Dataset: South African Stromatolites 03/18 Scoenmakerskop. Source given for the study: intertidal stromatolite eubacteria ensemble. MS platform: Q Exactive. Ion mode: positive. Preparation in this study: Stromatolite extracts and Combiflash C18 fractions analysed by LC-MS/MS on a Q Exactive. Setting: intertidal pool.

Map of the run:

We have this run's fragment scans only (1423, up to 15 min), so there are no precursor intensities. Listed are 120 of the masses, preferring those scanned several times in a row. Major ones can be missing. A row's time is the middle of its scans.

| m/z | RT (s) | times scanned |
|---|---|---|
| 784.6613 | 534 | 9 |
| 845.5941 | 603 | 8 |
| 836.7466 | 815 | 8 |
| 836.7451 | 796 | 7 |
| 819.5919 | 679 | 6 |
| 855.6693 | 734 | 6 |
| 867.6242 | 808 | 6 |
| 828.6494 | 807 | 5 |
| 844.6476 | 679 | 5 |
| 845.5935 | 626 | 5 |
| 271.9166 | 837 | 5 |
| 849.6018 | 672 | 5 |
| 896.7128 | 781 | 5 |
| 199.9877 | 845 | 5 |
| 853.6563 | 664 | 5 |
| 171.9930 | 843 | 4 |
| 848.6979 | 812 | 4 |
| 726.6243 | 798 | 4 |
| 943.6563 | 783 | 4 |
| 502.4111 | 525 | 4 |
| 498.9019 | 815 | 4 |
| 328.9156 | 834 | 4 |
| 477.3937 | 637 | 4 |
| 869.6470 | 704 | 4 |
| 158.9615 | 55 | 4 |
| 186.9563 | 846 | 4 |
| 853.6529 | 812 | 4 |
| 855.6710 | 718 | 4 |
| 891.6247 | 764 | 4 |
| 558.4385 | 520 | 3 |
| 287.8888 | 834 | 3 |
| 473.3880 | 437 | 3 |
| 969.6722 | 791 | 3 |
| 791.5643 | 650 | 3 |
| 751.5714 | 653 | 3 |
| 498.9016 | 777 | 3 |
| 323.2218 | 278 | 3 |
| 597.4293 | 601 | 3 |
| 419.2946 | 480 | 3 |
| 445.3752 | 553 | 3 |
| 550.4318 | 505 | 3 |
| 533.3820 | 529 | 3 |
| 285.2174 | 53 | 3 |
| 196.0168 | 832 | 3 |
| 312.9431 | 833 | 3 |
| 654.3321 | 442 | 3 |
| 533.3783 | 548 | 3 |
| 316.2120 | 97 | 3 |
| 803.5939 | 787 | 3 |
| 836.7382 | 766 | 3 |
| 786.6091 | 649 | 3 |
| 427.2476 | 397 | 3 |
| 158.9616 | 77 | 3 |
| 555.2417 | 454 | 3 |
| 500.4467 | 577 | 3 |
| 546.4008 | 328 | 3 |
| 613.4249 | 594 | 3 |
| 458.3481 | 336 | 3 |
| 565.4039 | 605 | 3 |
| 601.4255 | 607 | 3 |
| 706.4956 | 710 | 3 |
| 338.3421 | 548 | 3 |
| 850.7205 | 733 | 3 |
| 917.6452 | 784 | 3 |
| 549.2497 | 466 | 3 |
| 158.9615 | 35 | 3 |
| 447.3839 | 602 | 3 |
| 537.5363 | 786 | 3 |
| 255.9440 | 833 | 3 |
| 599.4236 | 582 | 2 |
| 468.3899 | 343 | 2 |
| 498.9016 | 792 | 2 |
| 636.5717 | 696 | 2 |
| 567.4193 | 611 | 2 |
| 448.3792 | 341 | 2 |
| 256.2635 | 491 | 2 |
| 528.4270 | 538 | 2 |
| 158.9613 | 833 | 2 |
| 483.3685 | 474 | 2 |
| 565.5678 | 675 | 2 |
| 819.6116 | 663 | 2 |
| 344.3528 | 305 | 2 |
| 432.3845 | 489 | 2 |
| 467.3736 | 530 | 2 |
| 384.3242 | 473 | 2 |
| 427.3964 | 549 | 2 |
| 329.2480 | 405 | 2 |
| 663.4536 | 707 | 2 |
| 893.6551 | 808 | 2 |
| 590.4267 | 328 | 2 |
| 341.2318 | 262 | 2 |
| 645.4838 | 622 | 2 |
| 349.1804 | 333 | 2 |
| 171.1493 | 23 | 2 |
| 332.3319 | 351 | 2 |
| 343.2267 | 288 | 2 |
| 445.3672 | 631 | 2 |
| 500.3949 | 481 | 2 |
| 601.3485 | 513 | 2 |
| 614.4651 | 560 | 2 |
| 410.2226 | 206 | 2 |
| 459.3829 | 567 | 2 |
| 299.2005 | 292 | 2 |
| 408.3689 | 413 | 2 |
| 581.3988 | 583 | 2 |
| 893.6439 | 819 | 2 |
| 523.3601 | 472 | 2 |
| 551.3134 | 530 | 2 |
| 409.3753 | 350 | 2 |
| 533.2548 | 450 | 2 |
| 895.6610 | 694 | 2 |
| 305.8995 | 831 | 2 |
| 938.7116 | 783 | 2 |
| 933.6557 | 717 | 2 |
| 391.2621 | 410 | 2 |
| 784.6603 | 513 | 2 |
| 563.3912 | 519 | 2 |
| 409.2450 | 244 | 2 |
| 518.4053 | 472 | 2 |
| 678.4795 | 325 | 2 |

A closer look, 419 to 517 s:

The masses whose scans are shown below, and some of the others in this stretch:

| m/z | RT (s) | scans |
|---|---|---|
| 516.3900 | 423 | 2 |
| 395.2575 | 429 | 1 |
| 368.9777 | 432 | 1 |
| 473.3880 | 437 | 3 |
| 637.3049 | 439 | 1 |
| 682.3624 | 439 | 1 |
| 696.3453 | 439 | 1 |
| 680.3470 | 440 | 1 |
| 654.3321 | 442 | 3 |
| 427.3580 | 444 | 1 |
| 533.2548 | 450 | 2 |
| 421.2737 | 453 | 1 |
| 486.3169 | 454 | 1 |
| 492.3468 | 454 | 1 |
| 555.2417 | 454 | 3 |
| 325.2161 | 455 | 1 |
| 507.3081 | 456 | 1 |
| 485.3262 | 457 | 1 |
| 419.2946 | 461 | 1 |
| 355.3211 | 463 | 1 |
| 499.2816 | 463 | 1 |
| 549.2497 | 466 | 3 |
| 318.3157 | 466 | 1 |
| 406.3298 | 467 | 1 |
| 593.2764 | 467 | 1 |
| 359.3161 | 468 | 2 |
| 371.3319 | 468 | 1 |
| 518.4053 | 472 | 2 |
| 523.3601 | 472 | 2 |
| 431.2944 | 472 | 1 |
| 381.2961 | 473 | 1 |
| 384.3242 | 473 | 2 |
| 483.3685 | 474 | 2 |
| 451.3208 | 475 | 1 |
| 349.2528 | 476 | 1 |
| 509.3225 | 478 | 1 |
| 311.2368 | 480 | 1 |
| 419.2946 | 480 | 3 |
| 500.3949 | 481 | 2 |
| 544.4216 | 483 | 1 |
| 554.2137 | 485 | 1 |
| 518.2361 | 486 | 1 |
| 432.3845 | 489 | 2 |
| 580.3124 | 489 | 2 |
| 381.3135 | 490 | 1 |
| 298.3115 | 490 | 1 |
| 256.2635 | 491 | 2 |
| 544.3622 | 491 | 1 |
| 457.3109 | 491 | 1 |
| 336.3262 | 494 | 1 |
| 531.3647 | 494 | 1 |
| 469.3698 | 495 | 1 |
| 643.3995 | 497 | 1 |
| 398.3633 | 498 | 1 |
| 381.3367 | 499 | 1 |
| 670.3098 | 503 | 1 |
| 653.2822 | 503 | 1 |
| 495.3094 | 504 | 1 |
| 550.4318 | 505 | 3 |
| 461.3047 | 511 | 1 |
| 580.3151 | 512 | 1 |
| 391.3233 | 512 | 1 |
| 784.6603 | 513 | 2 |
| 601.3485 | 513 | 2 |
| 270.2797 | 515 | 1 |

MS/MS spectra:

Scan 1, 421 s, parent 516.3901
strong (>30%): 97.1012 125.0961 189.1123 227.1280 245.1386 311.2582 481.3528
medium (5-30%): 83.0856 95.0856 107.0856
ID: Best ion formula, uncertain: C28H54NO7+.
Peaks:
481.3528 C28H49O6+ (loss of H2O + NH3)
311.2582 C19H35O3+
245.1386 C12H21O5+
227.1280 C12H19O4+
189.1123 C9H17O4+
125.0961 C8H13O+
107.0856 C8H11+
97.1012 C7H13+
95.0856 C7H11+
83.0856 C6H11+

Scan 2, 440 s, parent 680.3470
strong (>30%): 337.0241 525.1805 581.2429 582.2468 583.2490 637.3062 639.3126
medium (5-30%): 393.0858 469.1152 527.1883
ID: Unassigned.

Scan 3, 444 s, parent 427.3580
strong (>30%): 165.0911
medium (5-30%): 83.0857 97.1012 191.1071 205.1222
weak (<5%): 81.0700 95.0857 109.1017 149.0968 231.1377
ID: The ion is C29H47O2+. Estimated probability 1.00. Likely class: Prenol lipids.
Peaks:
205.1222 C13H17O2+
191.1071 C12H15O2+
165.0911 C10H13O2+
149.0968 C10H13O+
97.1012 C7H13+
95.0857 C7H11+
83.0857 C6H11+
81.0700 C6H9+

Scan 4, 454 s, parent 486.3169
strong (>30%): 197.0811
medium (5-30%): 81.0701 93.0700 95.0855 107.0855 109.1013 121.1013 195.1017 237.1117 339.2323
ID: Tentative formulas, best first: C24H44N3O7+, score 0.79. If C24H44N3O7+: assigned product ions: 339.2323 C23H31O2+, 237.1117 C13H17O4+, 197.0811 C10H13O4+, 195.1017 C11H15O3+, 121.1013 C9H13+, 109.1013 C8H13+, 107.0855 C8H11+, 95.0855 C7H11+, 93.0700 C7H9+, 81.0701 C6H9+.

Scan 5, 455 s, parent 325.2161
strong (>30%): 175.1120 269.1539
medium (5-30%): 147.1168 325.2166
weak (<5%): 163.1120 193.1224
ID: The ion is C22H29O2+. Estimated probability 0.99.
Peaks:
325.2166 C22H29O2+ (precursor)
269.1539 C18H21O2+ (loss of C4H8)
193.1224 C12H17O2+
175.1120 C12H15O+
147.1168 C11H15+

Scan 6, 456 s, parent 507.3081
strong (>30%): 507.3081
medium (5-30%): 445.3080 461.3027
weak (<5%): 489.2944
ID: Best ion formula, uncertain: C30H44NaO5+. Estimated probability 0.68.
Peaks:
507.3081 C30H44NaO5+ (precursor)
461.3027 C29H42NaO3+ (loss of CH2O2)
445.3080 C29H42NaO2+ (loss of CH2O3)

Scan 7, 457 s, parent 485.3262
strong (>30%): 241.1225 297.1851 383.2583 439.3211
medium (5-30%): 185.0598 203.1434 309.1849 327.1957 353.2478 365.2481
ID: The ion is C30H45O5+. Estimated probability 0.96.
Peaks:
439.3211 C29H43O3+ (loss of CH2O2)
383.2583 C25H35O3+
365.2481 C25H33O2+
353.2478 C24H33O2+
327.1957 C21H27O3+
309.1849 C21H25O2+
297.1851 C20H25O2+
241.1225 C16H17O2+
203.1434 C14H19O+
185.0598 C12H9O2+

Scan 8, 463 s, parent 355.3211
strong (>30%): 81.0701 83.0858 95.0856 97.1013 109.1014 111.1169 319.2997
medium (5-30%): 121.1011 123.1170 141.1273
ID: Level 3: related to the [M+H]+ ion of Lactobacillic acid, CCCCCCC1CC1CCCCCCCCCC(=O)O, with +C3H6O (+58.0419 Da). So [M+H]+ of C22H42O3. The link is tentative.
Peaks:
319.2997 C22H39O+ (loss of 2 H2O)
141.1273 C9H17O+
123.1170 C9H15+
121.1011 C9H13+
111.1169 C8H15+
109.1014 C8H13+
97.1013 C7H13+
95.0856 C7H11+
83.0858 C6H11+
81.0701 C6H9+

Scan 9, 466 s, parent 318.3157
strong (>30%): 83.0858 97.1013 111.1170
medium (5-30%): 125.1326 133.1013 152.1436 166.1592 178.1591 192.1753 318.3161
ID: C22H40N+; most likely C22H39N as [M+H]+. No structure assigned. Estimated probability 0.91.
Peaks:
318.3161 C22H40N+ (precursor)
192.1753 C13H22N+
178.1591 C12H20N+
166.1592 C11H20N+
152.1436 C10H18N+
133.1013 C10H13+
125.1326 C9H17+
111.1170 C8H15+
97.1013 C7H13+
83.0858 C6H11+
Ranked candidates for C22H39N [M+H]+:
CCCCCCC=CCCCCC=CCCCCCCCC#N (in silico) (0.10)
1-hexyl-4-(4-propylcyclohexyl)cyclohexane-1-carbonitrile, CCCCCCC1(C#N)CCC(C2CCC(CCC)CC2)CC1 (0.07)
other (0.83)

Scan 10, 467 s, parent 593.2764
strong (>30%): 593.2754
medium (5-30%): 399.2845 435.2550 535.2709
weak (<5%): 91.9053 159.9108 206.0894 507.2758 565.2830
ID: Mass differences fit CO to 565.2830, C3H2O3 to 507.2758.

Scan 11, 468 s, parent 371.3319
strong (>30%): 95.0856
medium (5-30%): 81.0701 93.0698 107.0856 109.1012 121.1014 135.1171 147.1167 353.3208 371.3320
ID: The ion is C26H43O+. Estimated probability 0.99.
Peaks:
371.3320 C26H43O+ (precursor)
353.3208 C26H41+ (loss of H2O)
147.1167 C11H15+
135.1171 C10H15+
121.1014 C9H13+
109.1012 C8H13+
107.0856 C8H11+
95.0856 C7H11+
93.0698 C7H9+
81.0701 C6H9+

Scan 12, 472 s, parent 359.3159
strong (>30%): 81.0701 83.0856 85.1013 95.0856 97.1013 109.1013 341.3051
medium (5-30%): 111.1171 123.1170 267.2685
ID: Level 3: C21H42O4 | [M+H]+ | MG 18:0 or isomer.
Peaks:
341.3051 C21H41O3+ (loss of H2O)
267.2685 C18H35O+ (loss of C3H8O3)
123.1170 C9H15+
111.1171 C8H15+
109.1013 C8H13+
97.1013 C7H13+
95.0856 C7H11+
85.1013 C6H13+
83.0856 C6H11+
81.0701 C6H9+

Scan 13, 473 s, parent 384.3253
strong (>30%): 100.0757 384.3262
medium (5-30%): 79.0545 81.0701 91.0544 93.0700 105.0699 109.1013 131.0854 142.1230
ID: Best ion formula, uncertain: C26H42NO+. A better scan would help confirm this. Estimated probability 0.86.
Peaks:
384.3262 C26H42NO+ (precursor)
142.1230 C8H16NO+
131.0854 C10H11+
109.1013 C8H13+
105.0699 C8H9+
100.0757 C5H10NO+
93.0700 C7H9+
91.0544 C7H7+
81.0701 C6H9+
79.0545 C6H7+

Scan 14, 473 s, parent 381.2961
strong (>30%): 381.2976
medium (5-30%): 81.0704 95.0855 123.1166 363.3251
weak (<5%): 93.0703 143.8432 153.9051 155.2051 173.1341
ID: The ion is C21H42NaO4+. This ion alone may not settle the call.

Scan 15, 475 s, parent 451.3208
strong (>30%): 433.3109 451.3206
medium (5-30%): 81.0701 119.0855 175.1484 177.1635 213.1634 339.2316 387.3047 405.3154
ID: The ion is C30H43O3+. Estimated probability 1.00.
Peaks:
451.3206 C30H43O3+ (precursor)
433.3109 C30H41O2+ (loss of H2O)
405.3154 C29H41O+ (loss of CH2O2)
387.3047 C29H39+ (loss of CH2O2 + H2O)
339.2316 C23H31O2+
213.1634 C16H21+
177.1635 C13H21+
175.1484 C13H19+
119.0855 C9H11+
81.0701 C6H9+

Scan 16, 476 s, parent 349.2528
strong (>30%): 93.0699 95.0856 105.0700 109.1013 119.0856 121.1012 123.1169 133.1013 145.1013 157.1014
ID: The ion is C25H33O+. Estimated probability 0.91.
Peaks:
157.1014 C12H13+
145.1013 C11H13+
133.1013 C10H13+
123.1169 C9H15+
121.1012 C9H13+
119.0856 C9H11+
109.1013 C8H13+
105.0700 C8H9+
95.0856 C7H11+
93.0699 C7H9+
Ranked candidates:
CC(C=O)=CC=CC=C(C)C=CC=C(C)C=CC1C(C)=CC(O)CC1(C)C as [M+H-H2O]+ (0.09)
CC(C=O)=CC=CC=C(C)C=CC=C(C)C=CC1C(C)=CC=CC1(C)C as [M+H]+ (in silico) (0.04)
CC(C)=CC=CC(C)=CC=CC(C)=CC=CC=C(C)C=CC=C(C)C=O as [M+H]+ (in silico) (0.03)
other (0.84)

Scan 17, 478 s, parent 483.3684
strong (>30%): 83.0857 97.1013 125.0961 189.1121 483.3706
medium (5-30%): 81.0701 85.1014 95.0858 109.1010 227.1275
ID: Best ion formula, uncertain: C28H51O6+.
Peaks:
483.3706 C28H51O6+ (precursor)
227.1275 C12H19O4+
189.1121 C9H17O4+
125.0961 C8H13O+
109.1010 C8H13+
97.1013 C7H13+
95.0858 C7H11+
85.1014 C6H13+
83.0857 C6H11+
81.0701 C6H9+

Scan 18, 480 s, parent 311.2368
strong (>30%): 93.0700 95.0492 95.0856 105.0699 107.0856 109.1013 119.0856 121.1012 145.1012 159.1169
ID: The ion is C22H31O+. Estimated probability 0.99.
Peaks:
159.1169 C12H15+
145.1012 C11H13+
121.1012 C9H13+
119.0856 C9H11+
109.1013 C8H13+
107.0856 C8H11+
105.0699 C8H9+
95.0856 C7H11+
95.0492 C6H7O+
93.0700 C7H9+
Ranked candidates:
Desogestrel, C#CC1(O)CCC2C3CCC4=CCCCC4C3C(=C)CC21CC as [M+H]+ (0.07)
CC(C=CC=C(C)C1=CC2=C(C)CCCC2(C)CCC1)=CC=O as [M+H]+ (0.07)
CC(C=CC=C(C)C1=CC2=C(CCC1)CCCC2(C)C)=CC=O as [M+H]+ (0.06)
CC12Cc3cocc3CC1CCC1C2CCC2(C)C1CCC2(C)O as [M+H-H2O]+ (0.04)
other (0.76)

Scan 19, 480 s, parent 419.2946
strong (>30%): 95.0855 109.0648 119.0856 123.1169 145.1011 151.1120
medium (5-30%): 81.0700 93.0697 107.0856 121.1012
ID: The ion is C29H39O2+. Estimated probability 0.96.
Peaks:
151.1120 C10H15O+
145.1011 C11H13+
123.1169 C9H15+
121.1012 C9H13+
119.0856 C9H11+
109.0648 C7H9O+
107.0856 C8H11+
95.0855 C7H11+
93.0697 C7H9+
81.0700 C6H9+

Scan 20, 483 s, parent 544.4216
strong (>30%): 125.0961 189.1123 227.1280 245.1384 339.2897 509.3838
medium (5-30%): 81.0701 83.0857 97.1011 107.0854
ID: Best ion formula, uncertain: C30H58NO7+.
Peaks:
509.3838 C30H53O6+ (loss of H2O + NH3)
339.2897 C21H39O3+
245.1384 C12H21O5+
227.1280 C12H19O4+
189.1123 C9H17O4+
125.0961 C8H13O+
107.0854 C8H11+
97.1011 C7H13+
83.0857 C6H11+
81.0701 C6H9+

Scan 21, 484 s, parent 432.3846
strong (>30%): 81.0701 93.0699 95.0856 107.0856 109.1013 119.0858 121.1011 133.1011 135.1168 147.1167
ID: The ion is C28H50NO2+. Estimated probability 0.93.
Peaks:
147.1167 C11H15+
135.1168 C10H15+
133.1011 C10H13+
121.1011 C9H13+
119.0858 C9H11+
109.1013 C8H13+
107.0856 C8H11+
95.0856 C7H11+
93.0699 C7H9+
81.0701 C6H9+

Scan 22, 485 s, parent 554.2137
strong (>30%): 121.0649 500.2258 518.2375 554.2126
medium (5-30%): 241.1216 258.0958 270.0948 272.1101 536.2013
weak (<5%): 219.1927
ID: Mass differences fit HCl to 518.2375. Fragments with one fitting formula: 121.0649 C8H9O+.

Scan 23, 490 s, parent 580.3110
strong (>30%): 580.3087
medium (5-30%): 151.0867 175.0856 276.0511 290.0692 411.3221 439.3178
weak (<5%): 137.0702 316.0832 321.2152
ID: Fragments with one fitting formula: 151.0867 C8H11N2O+.

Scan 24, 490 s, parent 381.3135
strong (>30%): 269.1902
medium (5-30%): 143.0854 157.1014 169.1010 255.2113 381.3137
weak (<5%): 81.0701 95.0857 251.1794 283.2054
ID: Fragments with one fitting formula: 169.1010 C13H13+, 157.1014 C12H13+, 143.0854 C11H11+.

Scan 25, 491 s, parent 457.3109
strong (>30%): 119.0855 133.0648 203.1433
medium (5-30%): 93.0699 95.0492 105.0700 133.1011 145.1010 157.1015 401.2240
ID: C32H41O2+; most likely C32H40O2 as [M+H]+. No structure assigned. Estimated probability 0.94.
Peaks:
203.1433 C14H19O+
157.1015 C12H13+
145.1010 C11H13+
133.1011 C10H13+
133.0648 C9H9O+
119.0855 C9H11+
105.0700 C8H9+
95.0492 C6H7O+
93.0699 C7H9+
Ranked candidates for C32H40O2 [M+H]+:
CC(C=CC=C(C)C=CC=O)=CC=CC=C(C)C=CC=C(C)C=CC1=C(C)C(=O)CCC1(C)C (in silico) (0.21)
other (0.79)

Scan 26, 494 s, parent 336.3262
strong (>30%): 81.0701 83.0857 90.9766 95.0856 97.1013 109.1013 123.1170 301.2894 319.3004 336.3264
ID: C22H42NO+; most likely C22H41NO as [M+H]+. No structure assigned. Estimated probability 0.94.
Peaks:
336.3264 C22H42NO+ (precursor)
319.3004 C22H39O+ (loss of NH3)
301.2894 C22H37+ (loss of H2O + NH3)
123.1170 C9H15+
109.1013 C8H13+
97.1013 C7H13+
95.0856 C7H11+
83.0857 C6H11+
81.0701 C6H9+

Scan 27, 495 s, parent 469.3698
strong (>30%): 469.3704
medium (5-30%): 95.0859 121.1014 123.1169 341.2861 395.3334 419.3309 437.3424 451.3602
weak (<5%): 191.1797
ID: Mass differences fit H2O to 451.3602, CH4O to 437.3424. Fragments with one fitting formula: 123.1169 C9H15+, 121.1014 C9H13+, 95.0859 C7H11+.

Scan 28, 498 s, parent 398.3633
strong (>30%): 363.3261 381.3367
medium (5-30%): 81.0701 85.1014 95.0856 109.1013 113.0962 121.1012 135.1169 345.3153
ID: Best ion formula, uncertain: C24H48NO3+. Estimated probability 0.77.
Peaks:
381.3367 C24H45O3+ (loss of NH3)
363.3261 C24H43O2+ (loss of H2O + NH3)
345.3153 C24H41O+ (loss of 2 H2O + NH3)
135.1169 C10H15+
121.1012 C9H13+
113.0962 C7H13O+
109.1013 C8H13+
95.0856 C7H11+
85.1014 C6H13+
81.0701 C6H9+

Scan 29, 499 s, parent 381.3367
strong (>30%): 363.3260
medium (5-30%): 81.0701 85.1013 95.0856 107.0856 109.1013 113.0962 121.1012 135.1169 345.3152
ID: The ion is C24H45O3+. Estimated probability 1.00. Likely class: Fatty Acyls.
Peaks:
363.3260 C24H43O2+ (loss of H2O)
345.3152 C24H41O+ (loss of 2 H2O)
135.1169 C10H15+
121.1012 C9H13+
113.0962 C7H13O+
109.1013 C8H13+
107.0856 C8H11+
95.0856 C7H11+
85.1013 C6H13+
81.0701 C6H9+

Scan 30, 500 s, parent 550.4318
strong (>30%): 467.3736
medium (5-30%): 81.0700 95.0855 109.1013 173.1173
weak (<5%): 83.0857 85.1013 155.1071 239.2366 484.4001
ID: Tentative formulas, best first: C29H60NO8+, score 0.75. Top candidate: [M+NH4]+ of C29H56O8. If C29H60NO8+: peaks explained: 467.3736 C28H51O5+, 173.1173 C9H17O3+, 109.1013 C8H13+, 95.0855 C7H11+, 85.1013 C6H13+, 83.0857 C6H11+, 81.0700 C6H9+.

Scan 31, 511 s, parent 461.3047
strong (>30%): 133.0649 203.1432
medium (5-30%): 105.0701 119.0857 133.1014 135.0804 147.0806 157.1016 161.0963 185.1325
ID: Tentative formulas, best first: C31H41O3+, score 0.80. Top candidate: [M+H]+ of C31H40O3. If C31H41O3+: fragments: 203.1432 C14H19O+, 185.1325 C14H17+, 161.0963 C11H13O+, 157.1016 C12H13+, 147.0806 C10H11O+, 135.0804 C9H11O+, 133.1014 C10H13+, 133.0649 C9H9O+, 119.0857 C9H11+, 105.0701 C8H9+.

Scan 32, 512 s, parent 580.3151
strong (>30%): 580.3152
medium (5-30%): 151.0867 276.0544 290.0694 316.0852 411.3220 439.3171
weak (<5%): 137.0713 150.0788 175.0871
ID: Fragments with one fitting formula: 151.0867 C8H11N2O+, 137.0713 C7H9N2O+.

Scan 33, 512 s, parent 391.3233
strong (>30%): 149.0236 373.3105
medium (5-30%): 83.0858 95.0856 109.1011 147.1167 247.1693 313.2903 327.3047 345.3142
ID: Fragments with one fitting formula: 147.1167 C11H15+, 109.1011 C8H13+, 95.0856 C7H11+, 83.0858 C6H11+.

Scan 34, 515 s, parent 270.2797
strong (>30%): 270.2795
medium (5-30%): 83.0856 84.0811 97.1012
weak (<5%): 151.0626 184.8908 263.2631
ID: The ion is C17H36NO+. Estimated probability 0.98.
Peaks:
270.2795 C17H36NO+ (precursor)
97.1012 C7H13+
84.0811 C5H10N+
83.0856 C6H11+

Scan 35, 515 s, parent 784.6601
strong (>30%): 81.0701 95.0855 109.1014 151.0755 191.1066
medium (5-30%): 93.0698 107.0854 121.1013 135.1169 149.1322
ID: Best ion formula, uncertain: C53H86NO3+. Estimated probability 0.58.
Peaks:
191.1066 C12H15O2+
151.0755 C9H11O2+
149.1322 C11H17+
135.1169 C10H15+
121.1013 C9H13+
109.1014 C8H13+
107.0854 C8H11+
95.0855 C7H11+
93.0698 C7H9+
81.0701 C6H9+

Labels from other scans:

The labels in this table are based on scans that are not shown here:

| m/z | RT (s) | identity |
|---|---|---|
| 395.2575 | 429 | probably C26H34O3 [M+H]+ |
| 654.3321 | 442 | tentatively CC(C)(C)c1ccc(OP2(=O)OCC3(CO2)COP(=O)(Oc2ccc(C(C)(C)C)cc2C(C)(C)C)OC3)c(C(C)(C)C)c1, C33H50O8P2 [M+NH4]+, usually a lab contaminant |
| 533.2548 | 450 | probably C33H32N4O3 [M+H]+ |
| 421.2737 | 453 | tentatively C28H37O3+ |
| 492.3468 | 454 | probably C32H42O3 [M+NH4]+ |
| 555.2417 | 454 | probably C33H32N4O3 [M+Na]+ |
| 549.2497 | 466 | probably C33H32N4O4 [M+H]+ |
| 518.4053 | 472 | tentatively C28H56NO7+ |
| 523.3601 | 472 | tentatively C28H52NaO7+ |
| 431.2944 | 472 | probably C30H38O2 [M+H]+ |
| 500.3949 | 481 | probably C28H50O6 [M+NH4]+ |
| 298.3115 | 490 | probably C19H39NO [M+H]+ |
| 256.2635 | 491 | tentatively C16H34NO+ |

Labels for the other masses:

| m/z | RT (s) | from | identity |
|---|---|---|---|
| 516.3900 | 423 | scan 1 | tentatively C28H54NO7+ |
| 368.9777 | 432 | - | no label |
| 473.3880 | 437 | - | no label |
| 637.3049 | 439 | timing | probably [M+H]+ of the molecule that gives 654.3321 (C33H50O8P2), usually a lab contaminant |
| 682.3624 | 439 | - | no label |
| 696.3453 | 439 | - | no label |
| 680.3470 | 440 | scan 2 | no label |
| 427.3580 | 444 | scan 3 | C29H47O2+ |
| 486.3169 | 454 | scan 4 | no label |
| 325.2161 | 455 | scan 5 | C22H29O2+ |
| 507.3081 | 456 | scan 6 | tentatively C30H44NaO5+ |
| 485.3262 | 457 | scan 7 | C30H45O5+ |
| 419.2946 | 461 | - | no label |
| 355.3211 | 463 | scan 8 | probably C22H42O3 [M+H]+ |
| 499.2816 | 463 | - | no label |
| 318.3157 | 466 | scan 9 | probably C22H39N [M+H]+ |
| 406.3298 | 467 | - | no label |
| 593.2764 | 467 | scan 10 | no label |
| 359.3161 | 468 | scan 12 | tentatively MG 18:0 or an isomer, C21H42O4 [M+H]+ |
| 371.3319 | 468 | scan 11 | C26H43O+ |
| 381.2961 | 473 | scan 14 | probably C21H42NaO4+ |
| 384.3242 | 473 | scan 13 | tentatively C26H42NO+ |
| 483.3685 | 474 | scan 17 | tentatively C28H51O6+ |
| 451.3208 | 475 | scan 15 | C30H43O3+ |
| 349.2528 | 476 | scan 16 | C25H33O+ |
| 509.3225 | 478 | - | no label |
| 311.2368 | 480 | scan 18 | C22H31O+ |
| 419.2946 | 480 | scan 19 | C29H39O2+ |
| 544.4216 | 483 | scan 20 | tentatively C30H58NO7+ |
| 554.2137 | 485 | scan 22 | no label |
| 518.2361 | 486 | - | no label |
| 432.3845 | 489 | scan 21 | C28H50NO2+ |
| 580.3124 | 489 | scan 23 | no label |
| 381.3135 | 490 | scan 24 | no label |
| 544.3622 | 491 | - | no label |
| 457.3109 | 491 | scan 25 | probably C32H40O2 [M+H]+ |
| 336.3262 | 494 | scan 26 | probably C22H41NO [M+H]+ |
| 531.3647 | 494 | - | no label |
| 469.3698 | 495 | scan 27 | no label |
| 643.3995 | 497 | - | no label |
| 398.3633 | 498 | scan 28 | tentatively C24H48NO3+ |
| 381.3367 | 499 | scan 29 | C24H45O3+ |
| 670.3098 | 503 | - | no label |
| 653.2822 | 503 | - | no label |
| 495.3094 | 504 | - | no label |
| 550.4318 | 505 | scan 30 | no label |
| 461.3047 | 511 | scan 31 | no label |
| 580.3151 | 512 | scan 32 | no label |
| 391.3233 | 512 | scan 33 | no label |
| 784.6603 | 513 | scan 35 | tentatively C53H86NO3+ |
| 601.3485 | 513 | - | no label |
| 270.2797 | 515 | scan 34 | C17H36NO+ |

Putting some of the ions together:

- At 442 s, 2 masses probably come from one molecule, tentatively CC(C)(C)c1ccc(OP2(=O)OCC3(CO2)COP(=O)(Oc2ccc(C(C)(C)C)cc2C(C)(C)C)OC3)c(C(C)(C)C)c1 (C33H50O8P2), usually a lab contaminant: 654.3321 [M+NH4]+ and 637.3049 [M+H]+.